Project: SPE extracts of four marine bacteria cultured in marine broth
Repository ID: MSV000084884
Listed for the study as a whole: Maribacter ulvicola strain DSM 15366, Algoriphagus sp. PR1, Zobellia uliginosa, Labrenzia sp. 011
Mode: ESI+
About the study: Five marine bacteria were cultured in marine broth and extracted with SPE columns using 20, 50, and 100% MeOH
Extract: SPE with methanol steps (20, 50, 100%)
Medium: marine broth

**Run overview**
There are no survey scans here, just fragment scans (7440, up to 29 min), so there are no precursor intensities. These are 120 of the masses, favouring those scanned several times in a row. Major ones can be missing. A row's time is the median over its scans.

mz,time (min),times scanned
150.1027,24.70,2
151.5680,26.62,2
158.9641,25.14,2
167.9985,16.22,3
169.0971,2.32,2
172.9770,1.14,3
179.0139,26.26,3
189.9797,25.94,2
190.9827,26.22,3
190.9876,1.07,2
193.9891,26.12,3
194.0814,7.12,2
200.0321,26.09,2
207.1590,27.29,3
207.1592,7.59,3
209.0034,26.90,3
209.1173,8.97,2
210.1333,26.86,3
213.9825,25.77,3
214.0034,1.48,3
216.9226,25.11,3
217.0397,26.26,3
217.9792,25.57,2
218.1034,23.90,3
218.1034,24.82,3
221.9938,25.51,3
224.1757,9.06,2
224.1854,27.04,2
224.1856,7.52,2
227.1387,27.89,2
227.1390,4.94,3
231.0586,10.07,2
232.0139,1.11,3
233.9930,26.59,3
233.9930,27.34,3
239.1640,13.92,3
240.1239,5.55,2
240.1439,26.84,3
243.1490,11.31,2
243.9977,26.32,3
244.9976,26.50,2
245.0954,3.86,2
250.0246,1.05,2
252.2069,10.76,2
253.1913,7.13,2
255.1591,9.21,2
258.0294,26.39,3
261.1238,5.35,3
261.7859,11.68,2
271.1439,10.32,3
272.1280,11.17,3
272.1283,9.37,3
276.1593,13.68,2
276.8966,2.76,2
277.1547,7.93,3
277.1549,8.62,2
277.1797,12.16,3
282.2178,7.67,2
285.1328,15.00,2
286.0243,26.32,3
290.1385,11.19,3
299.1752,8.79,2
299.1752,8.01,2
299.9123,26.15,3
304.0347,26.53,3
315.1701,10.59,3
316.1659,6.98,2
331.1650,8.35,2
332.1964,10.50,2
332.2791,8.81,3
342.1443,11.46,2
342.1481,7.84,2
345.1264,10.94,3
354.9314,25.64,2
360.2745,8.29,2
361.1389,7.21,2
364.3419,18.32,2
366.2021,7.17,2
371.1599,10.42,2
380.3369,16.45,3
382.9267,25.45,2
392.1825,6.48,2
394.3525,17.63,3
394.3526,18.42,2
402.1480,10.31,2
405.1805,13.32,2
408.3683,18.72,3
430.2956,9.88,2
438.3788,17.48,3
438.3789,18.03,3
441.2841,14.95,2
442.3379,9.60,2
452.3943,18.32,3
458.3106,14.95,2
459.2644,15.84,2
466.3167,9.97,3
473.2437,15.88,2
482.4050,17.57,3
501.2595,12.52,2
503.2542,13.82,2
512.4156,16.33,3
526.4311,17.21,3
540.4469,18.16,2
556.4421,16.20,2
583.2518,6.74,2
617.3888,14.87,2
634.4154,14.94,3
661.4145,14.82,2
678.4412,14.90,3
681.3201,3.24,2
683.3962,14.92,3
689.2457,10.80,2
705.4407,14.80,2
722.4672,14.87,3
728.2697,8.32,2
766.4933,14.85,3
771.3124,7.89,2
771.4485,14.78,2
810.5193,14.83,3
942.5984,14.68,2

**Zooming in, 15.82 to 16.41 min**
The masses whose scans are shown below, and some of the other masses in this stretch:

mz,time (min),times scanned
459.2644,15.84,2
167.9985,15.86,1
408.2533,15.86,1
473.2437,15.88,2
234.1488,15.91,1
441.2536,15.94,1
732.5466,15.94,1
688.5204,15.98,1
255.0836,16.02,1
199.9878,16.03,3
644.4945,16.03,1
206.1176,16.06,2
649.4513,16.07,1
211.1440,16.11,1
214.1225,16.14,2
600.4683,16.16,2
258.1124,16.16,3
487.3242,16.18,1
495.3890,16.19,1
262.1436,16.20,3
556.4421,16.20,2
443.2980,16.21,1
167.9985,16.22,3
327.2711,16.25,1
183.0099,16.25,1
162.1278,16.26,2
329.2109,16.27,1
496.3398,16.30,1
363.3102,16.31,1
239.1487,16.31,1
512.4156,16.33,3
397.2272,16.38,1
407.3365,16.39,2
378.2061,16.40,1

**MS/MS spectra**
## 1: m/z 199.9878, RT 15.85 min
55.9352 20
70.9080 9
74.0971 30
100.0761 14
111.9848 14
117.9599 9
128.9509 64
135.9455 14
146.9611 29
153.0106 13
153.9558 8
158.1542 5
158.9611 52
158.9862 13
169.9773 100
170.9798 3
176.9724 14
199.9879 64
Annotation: Reads as inorganic or metal-containing ion. Confidence 0.80.

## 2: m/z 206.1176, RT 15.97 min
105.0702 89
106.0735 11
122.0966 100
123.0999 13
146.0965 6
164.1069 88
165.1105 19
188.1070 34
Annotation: C12H16NO2+; most likely C12H15NO2 as [M+H]+. No structure assigned. Confidence 0.99.
Peak assignments:
105.0702 = C8H9+ (C4H7NO2 lost)
122.0966 = C8H12N+ (C4H4O2 lost)
146.0965 = C10H12N+ (C2H4O2 lost)
164.1069 = C10H14NO+ (C2H2O lost)
188.1070 = C12H14NO+ (H2O lost)

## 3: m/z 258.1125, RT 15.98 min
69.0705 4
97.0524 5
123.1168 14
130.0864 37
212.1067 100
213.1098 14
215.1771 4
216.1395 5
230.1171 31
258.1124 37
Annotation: Ion formula C15H16NO3+; adduct and structure open. Confidence 1.00.
Candidates for C15H15NO3 [M+H]+, with the chance of each:
CC1(C)CCn2cc(C(=O)C(=O)O)c3cccc1c32, p=0.04
tolmetin, Cc1ccc(C(=O)c2ccc(CC(=O)O)n2C)cc1, p=0.04
CC1(C)CCc2cccc3c(C(=O)C(=O)O)cn1c23, p=0.04
none of these, p=0.88
Peak assignments:
212.1067 = C14H14NO+ (CH2O2 lost)
230.1171 = C14H16NO2+ (CO lost)
258.1124 = C15H16NO3+ (precursor)

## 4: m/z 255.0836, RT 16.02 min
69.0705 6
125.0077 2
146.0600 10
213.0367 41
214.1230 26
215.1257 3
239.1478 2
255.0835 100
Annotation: [M+H]+ of C16H14OS, probably 2-Isopropylthioxanthone, CC(C)c1ccc2sc3ccccc3c(=O)c2c1. Confidence 0.73.
Candidates for C16H14OS [M+H]+, with the chance of each:
2-Isopropylthioxanthone, CC(C)c1ccc2sc3ccccc3c(=O)c2c1, p=0.73
none of these, p=0.27
Peak assignments:
69.0705 = C5H9+ (C11H6OS lost)
213.0367 = C13H9OS+ (C3H6 lost)
255.0835 = C16H15OS+ (precursor)

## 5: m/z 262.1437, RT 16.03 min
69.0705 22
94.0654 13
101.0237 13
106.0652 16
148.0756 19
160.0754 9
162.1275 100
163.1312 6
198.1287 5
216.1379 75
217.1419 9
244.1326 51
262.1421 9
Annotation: C15H20NO3+; most likely C15H19NO3 as [M+H]+. No structure assigned. Confidence 0.98. Likely class: Benzene and substituted derivatives.
Peak assignments:
69.0705 = C5H9+ (C10H11NO3 lost)
94.0654 = C6H8N+ (C9H12O3 lost)
101.0237 = C4H5O3+ (C11H15N lost)
106.0652 = C7H8N+ (C8H12O3 lost)
148.0756 = C9H10NO+ (C6H10O2 lost)
160.0754 = C10H10NO+ (C5H10O2 lost)
162.1275 = C11H16N+ (C4H4O3 lost)
198.1287 = C14H16N+ (CH2O2 + H2O lost)
216.1379 = C14H18NO+ (CH2O2 lost)
244.1326 = C15H18NO2+ (H2O lost)
262.1421 = C15H20NO3+ (precursor)

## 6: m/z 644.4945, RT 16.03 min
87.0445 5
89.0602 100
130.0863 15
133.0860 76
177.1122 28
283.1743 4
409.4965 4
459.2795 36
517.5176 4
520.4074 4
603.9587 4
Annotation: C32H70NO11+; most likely C32H66O11 as [M+NH4]+. No structure assigned. Confidence 0.89. Likely class: Organooxygen compounds.
Candidates for C32H66O11 [M+NH4]+, with the chance of each:
CCCCCCCCCCCCOCCOCCOCCOCCOCCOCCOCCOCCOCCOCCO, p=0.37
CC(C)CC(C)CC(CC(C)C)OCCOCCOCCOCCOCCOCCOCCOCCOCCOCCO, p=0.06
CCCCCCCCCCC(C)OCCOCCOCCOCCOCCOCCOCCOCCOCCOCCO (in silico), p=0.04
none of these, p=0.53
Peak assignments:
87.0445 = C4H7O2+
89.0602 = C4H9O2+
133.0860 = C6H13O3+
177.1122 = C8H17O4+
459.2795 = C20H43O11+ (C12H27N lost)

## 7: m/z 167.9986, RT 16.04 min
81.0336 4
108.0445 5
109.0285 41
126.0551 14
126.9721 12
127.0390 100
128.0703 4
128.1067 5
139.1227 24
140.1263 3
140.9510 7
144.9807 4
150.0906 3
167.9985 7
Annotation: No formula scored well. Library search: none.

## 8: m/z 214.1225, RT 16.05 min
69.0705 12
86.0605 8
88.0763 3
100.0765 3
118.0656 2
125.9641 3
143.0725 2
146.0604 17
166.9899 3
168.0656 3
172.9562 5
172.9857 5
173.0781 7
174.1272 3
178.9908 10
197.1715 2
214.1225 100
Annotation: C14H16NO+; most likely C14H15NO as [M+H]+. No structure assigned. Confidence 0.86.
Candidates for C14H15NO [M+H]+, with the chance of each:
6-(3-methylbut-2-enyl)-1H-indole-3-carbaldehyde, CC(C)=CCc1ccc2c(C=O)c[nH]c2c1, p=0.07
1-(3-methylbut-2-enyl)indole-3-carbaldehyde, CC(C)=CCn1cc(C=O)c2ccccc21, p=0.05
2-(2-methyl-3-en-2-yl)-1H-indole-3-carbaldehyde, C=CC(C)(C)c1[nH]c2ccccc2c1C=O, p=0.04
none of these, p=0.84
Peak assignments:
69.0705 = C5H9+ (C9H7NO lost)
86.0605 = C4H8NO+ (C10H8 lost)
88.0763 = C4H10NO+ (C10H6 lost)
100.0765 = C5H10NO+ (C9H6 lost)
118.0656 = C8H8N+ (C6H8O lost)
143.0725 = C10H9N+•
146.0604 = C9H8NO+ (C5H8 lost)
214.1225 = C14H16NO+ (precursor)

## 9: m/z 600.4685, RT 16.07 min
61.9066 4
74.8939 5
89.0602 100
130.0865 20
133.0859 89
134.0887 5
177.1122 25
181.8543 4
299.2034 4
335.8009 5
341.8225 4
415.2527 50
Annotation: Ion formula C30H66NO10+; adduct and structure open. Confidence 1.00. Likely class: Organooxygen compounds.
Peak assignments:
89.0602 = C4H9O2+
133.0859 = C6H13O3+
177.1122 = C8H17O4+
415.2527 = C18H39O10+ (C12H27N lost)

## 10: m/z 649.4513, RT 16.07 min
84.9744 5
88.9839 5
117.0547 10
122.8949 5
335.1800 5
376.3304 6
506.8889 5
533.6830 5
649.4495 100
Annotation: Appears at about the same time as scan 6, and together they fit one molecule, C32H66O11, as [M+NH4]+ there and [M+Na]+ here. So this ion is probably C32H66NaO11+.

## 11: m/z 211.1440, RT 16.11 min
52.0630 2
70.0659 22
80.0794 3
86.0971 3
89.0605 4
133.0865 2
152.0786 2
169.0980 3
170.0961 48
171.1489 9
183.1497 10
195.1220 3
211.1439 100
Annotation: Ion formula C11H19N2O2+; adduct and structure open.

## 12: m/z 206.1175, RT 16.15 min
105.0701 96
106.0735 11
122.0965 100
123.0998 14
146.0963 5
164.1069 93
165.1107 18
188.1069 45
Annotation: C12H16NO2+; most likely C12H15NO2 as [M+H]+. No structure assigned. Confidence 0.99.
Peak assignments:
105.0701 = C8H9+ (C4H7NO2 lost)
122.0965 = C8H12N+ (C4H4O2 lost)
146.0963 = C10H12N+ (C2H4O2 lost)
164.1069 = C10H14NO+ (C2H2O lost)
188.1069 = C12H14NO+ (H2O lost)

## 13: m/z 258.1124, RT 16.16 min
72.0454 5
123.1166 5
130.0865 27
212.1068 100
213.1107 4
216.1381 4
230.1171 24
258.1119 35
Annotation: Ion formula C15H16NO3+; adduct and structure open. Confidence 1.00.
Candidates for C15H15NO3 [M+H]+, with the chance of each:
CC1(C)CCn2cc(C(=O)C(=O)O)c3cccc1c32, p=0.04
tolmetin, Cc1ccc(C(=O)c2ccc(CC(=O)O)n2C)cc1, p=0.04
CC1(C)CCc2cccc3c(C(=O)C(=O)O)cn1c23, p=0.04
none of these, p=0.88
Peak assignments:
72.0454 = C3H6NO+ (C12H10O2 lost)
212.1068 = C14H14NO+ (CH2O2 lost)
230.1171 = C14H16NO2+ (CO lost)
258.1119 = C15H16NO3+ (precursor)

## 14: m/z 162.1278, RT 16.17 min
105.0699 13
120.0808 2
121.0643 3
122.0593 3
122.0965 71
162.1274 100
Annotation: Ion formula C11H16N+; adduct and structure open. Confidence 0.99.
Peak assignments:
105.0699 = C8H9+ (C3H7N lost)
122.0965 = C8H12N+ (C3H4 lost)
162.1274 = C11H16N+ (precursor)

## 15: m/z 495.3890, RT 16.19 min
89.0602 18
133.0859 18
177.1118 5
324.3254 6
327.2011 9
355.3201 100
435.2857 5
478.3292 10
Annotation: Tentative composition C26H55O8+. Much of the strong signal is not assigned to this ion.

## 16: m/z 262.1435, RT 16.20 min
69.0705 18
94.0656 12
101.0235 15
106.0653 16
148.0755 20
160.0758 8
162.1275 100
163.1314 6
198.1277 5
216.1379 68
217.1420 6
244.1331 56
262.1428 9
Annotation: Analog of 3-[N-(4-methylphenyl)carbamoyl]propanoic acid (Cc1ccc(NC(=O)CCC(=O)O)cc1); mass difference +54.0470, +C4H6. Likely C15H19NO3, observed as [M+H]+. The formula is firmer than the structure.
Peak assignments:
101.0235 = C4H5O3+ (C11H15N lost)
106.0653 = C7H8N+ (C8H12O3 lost)
162.1275 = C11H16N+ (C4H4O3 lost)
198.1277 = C14H16N+ (CH2O2 + H2O lost)
216.1379 = C14H18NO+ (CH2O2 lost)
244.1331 = C15H18NO2+ (H2O lost)
262.1428 = C15H20NO3+ (precursor)

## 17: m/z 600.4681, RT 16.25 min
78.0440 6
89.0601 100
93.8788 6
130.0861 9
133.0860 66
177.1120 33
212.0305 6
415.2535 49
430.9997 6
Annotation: [M+NH4]+ of C30H62O10; probably Polidocanol, CCCCCCCCCCCCOCCOCCOCCOCCOCCOCCOCCOCCOCCO or a near isomer. Confidence 0.71. Likely class: Organooxygen compounds.
Peak assignments:
89.0601 = C4H9O2+
133.0860 = C6H13O3+
177.1120 = C8H17O4+
415.2535 = C18H39O10+ (C12H27N lost)

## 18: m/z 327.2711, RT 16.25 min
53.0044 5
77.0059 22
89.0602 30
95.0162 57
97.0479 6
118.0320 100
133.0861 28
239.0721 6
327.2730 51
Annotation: Small ions: 89.0602 C4H9O2+. No formula scored well. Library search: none.

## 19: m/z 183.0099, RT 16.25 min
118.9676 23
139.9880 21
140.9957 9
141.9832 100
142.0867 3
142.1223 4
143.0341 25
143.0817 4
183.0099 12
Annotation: Reads as inorganic or metal-containing ion. Confidence 0.80.

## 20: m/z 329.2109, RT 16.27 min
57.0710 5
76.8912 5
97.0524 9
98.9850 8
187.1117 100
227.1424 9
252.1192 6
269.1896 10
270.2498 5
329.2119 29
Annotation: C21H29O3+; most likely C21H28O3 as [M+H]+. No structure assigned. Confidence 0.95. Likely class: Prenol lipids.
Candidates for C21H28O3 [M+H]+, with the chance of each:
methyl 7-oxodehydroabietate, COC(=O)C1(C)CCCC2(C)c3ccc(C(C)C)cc3C(=O)CC12, p=0.49
COC(=O)C1(C)CCCC2(C)c3cc(O)c(C(C)C)cc3C=CC12, p=0.14
C=C(C)c1cc(O)cc2c1CCC1C(C)(C(=O)OC)CCCC21C, p=0.06
none of these, p=0.31
Peak assignments:
187.1117 = C13H15O+ (C8H14O2 lost)
227.1424 = C16H19O+ (C5H10O2 lost)
269.1896 = C19H25O+ (C2H4O2 lost)
329.2119 = C21H29O3+ (precursor)

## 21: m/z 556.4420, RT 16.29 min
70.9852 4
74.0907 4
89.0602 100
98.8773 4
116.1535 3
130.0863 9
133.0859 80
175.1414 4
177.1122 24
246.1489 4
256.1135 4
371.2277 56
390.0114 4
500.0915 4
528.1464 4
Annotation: [M+NH4]+ of C28H58O9; probably Octaethylene glycol monododecyl ether, CCCCCCCCCCCCOCCOCCOCCOCCOCCOCCOCCOCCO or a near isomer. Confidence 0.74. Likely class: Organooxygen compounds.
Peak assignments:
89.0602 = C4H9O2+
133.0859 = C6H13O3+
177.1122 = C8H17O4+
371.2277 = C16H35O9+ (C12H27N lost)

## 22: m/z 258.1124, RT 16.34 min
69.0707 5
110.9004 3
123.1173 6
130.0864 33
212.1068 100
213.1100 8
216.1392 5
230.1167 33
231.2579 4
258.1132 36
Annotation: Ion formula C15H16NO3+; adduct and structure open. Confidence 1.00.
Candidates for C15H15NO3 [M+H]+, with the chance of each:
CC1(C)CCn2cc(C(=O)C(=O)O)c3cccc1c32, p=0.04
tolmetin, Cc1ccc(C(=O)c2ccc(CC(=O)O)n2C)cc1, p=0.04
CC1(C)CCc2cccc3c(C(=O)C(=O)O)cn1c23, p=0.04
none of these, p=0.88
Peak assignments:
69.0707 = C5H9+ (C10H7NO3 lost)
212.1068 = C14H14NO+ (CH2O2 lost)
230.1167 = C14H16NO2+ (CO lost)
258.1132 = C15H16NO3+ (precursor)

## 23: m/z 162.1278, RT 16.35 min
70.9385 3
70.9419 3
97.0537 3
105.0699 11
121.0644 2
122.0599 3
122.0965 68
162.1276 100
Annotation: Ion formula C11H16N+; adduct and structure open. Confidence 0.99.
Peak assignments:
105.0699 = C8H9+ (C3H7N lost)
122.0965 = C8H12N+ (C3H4 lost)
162.1276 = C11H16N+ (precursor)

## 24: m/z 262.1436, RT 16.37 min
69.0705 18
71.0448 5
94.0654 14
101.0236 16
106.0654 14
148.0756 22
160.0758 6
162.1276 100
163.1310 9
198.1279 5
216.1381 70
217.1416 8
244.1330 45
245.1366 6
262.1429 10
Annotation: C15H20NO3+; most likely C15H19NO3 as [M+H]+. No structure assigned. Confidence 0.98. Likely class: Benzene and substituted derivatives.
Peak assignments:
69.0705 = C5H9+ (C10H11NO3 lost)
94.0654 = C6H8N+ (C9H12O3 lost)
101.0236 = C4H5O3+ (C11H15N lost)
106.0654 = C7H8N+ (C8H12O3 lost)
148.0756 = C9H10NO+ (C6H10O2 lost)
160.0758 = C10H10NO+ (C5H10O2 lost)
162.1276 = C11H16N+ (C4H4O3 lost)
198.1279 = C14H16N+ (CH2O2 + H2O lost)
216.1381 = C14H18NO+ (CH2O2 lost)
244.1330 = C15H18NO2+ (H2O lost)
262.1429 = C15H20NO3+ (precursor)

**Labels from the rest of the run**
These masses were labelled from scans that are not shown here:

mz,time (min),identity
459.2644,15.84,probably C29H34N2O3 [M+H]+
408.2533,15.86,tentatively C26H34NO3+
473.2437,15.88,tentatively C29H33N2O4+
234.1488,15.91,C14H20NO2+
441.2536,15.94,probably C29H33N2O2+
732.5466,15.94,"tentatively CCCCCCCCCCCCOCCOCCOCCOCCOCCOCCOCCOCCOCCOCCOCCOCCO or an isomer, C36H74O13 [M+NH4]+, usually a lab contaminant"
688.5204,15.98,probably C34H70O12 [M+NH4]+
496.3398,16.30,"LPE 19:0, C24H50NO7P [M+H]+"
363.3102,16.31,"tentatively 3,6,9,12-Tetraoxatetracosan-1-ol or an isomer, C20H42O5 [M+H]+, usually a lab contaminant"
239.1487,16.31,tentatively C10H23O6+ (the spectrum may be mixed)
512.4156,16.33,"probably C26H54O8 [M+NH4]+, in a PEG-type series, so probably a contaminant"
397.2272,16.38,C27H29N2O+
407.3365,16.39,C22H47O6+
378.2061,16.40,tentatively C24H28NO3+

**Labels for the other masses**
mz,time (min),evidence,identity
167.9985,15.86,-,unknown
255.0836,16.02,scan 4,"likely 2-Isopropylthioxanthone, C16H14OS [M+H]+, usually a lab contaminant"
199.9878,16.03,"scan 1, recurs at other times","probably an inorganic or metal-containing ion (perhaps background, or a peak's tail)"
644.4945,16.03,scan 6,"probably C32H66O11 [M+NH4]+, in a PEG-type series, so probably a contaminant"
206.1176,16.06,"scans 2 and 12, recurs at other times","probably C12H15NO2 [M+H]+ (perhaps background, or a peak's tail)"
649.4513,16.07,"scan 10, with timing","probably [M+Na]+ of the molecule that gives 644.4945 (C32H66O11), in a PEG-type series, so probably a contaminant"
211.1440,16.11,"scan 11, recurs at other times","probably C11H19N2O2+ (perhaps background, or a peak's tail)"
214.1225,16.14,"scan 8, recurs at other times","probably C14H15NO [M+H]+ (perhaps background, or a peak's tail)"
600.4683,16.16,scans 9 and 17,"likely Polidocanol or an isomer, C30H62O10 [M+NH4]+, usually a lab contaminant"
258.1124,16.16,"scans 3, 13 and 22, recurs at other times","C15H16NO3+ (perhaps background, or a peak's tail)"
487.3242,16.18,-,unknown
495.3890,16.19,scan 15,tentatively C26H55O8+ (the spectrum may be mixed)
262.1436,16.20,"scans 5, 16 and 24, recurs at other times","probably C15H19NO3 [M+H]+ (perhaps background, or a peak's tail)"
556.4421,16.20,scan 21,"likely Octaethylene glycol monododecyl ether or an isomer, C28H58O9 [M+NH4]+, usually a lab contaminant"
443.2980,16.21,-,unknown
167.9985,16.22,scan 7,unknown
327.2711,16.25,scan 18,unknown
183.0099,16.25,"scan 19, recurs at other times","probably an inorganic or metal-containing ion (perhaps background, or a peak's tail)"
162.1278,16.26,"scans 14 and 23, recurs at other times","C11H16N+ (perhaps background, or a peak's tail)"
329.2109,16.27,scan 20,probably C21H28O3 [M+H]+

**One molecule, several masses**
- At 16.03 min, 2 masses probably come from one molecule, C32H66O11, in a PEG-type series, so probably a contaminant: 644.4945 [M+NH4]+ and 649.4513 [M+Na]+.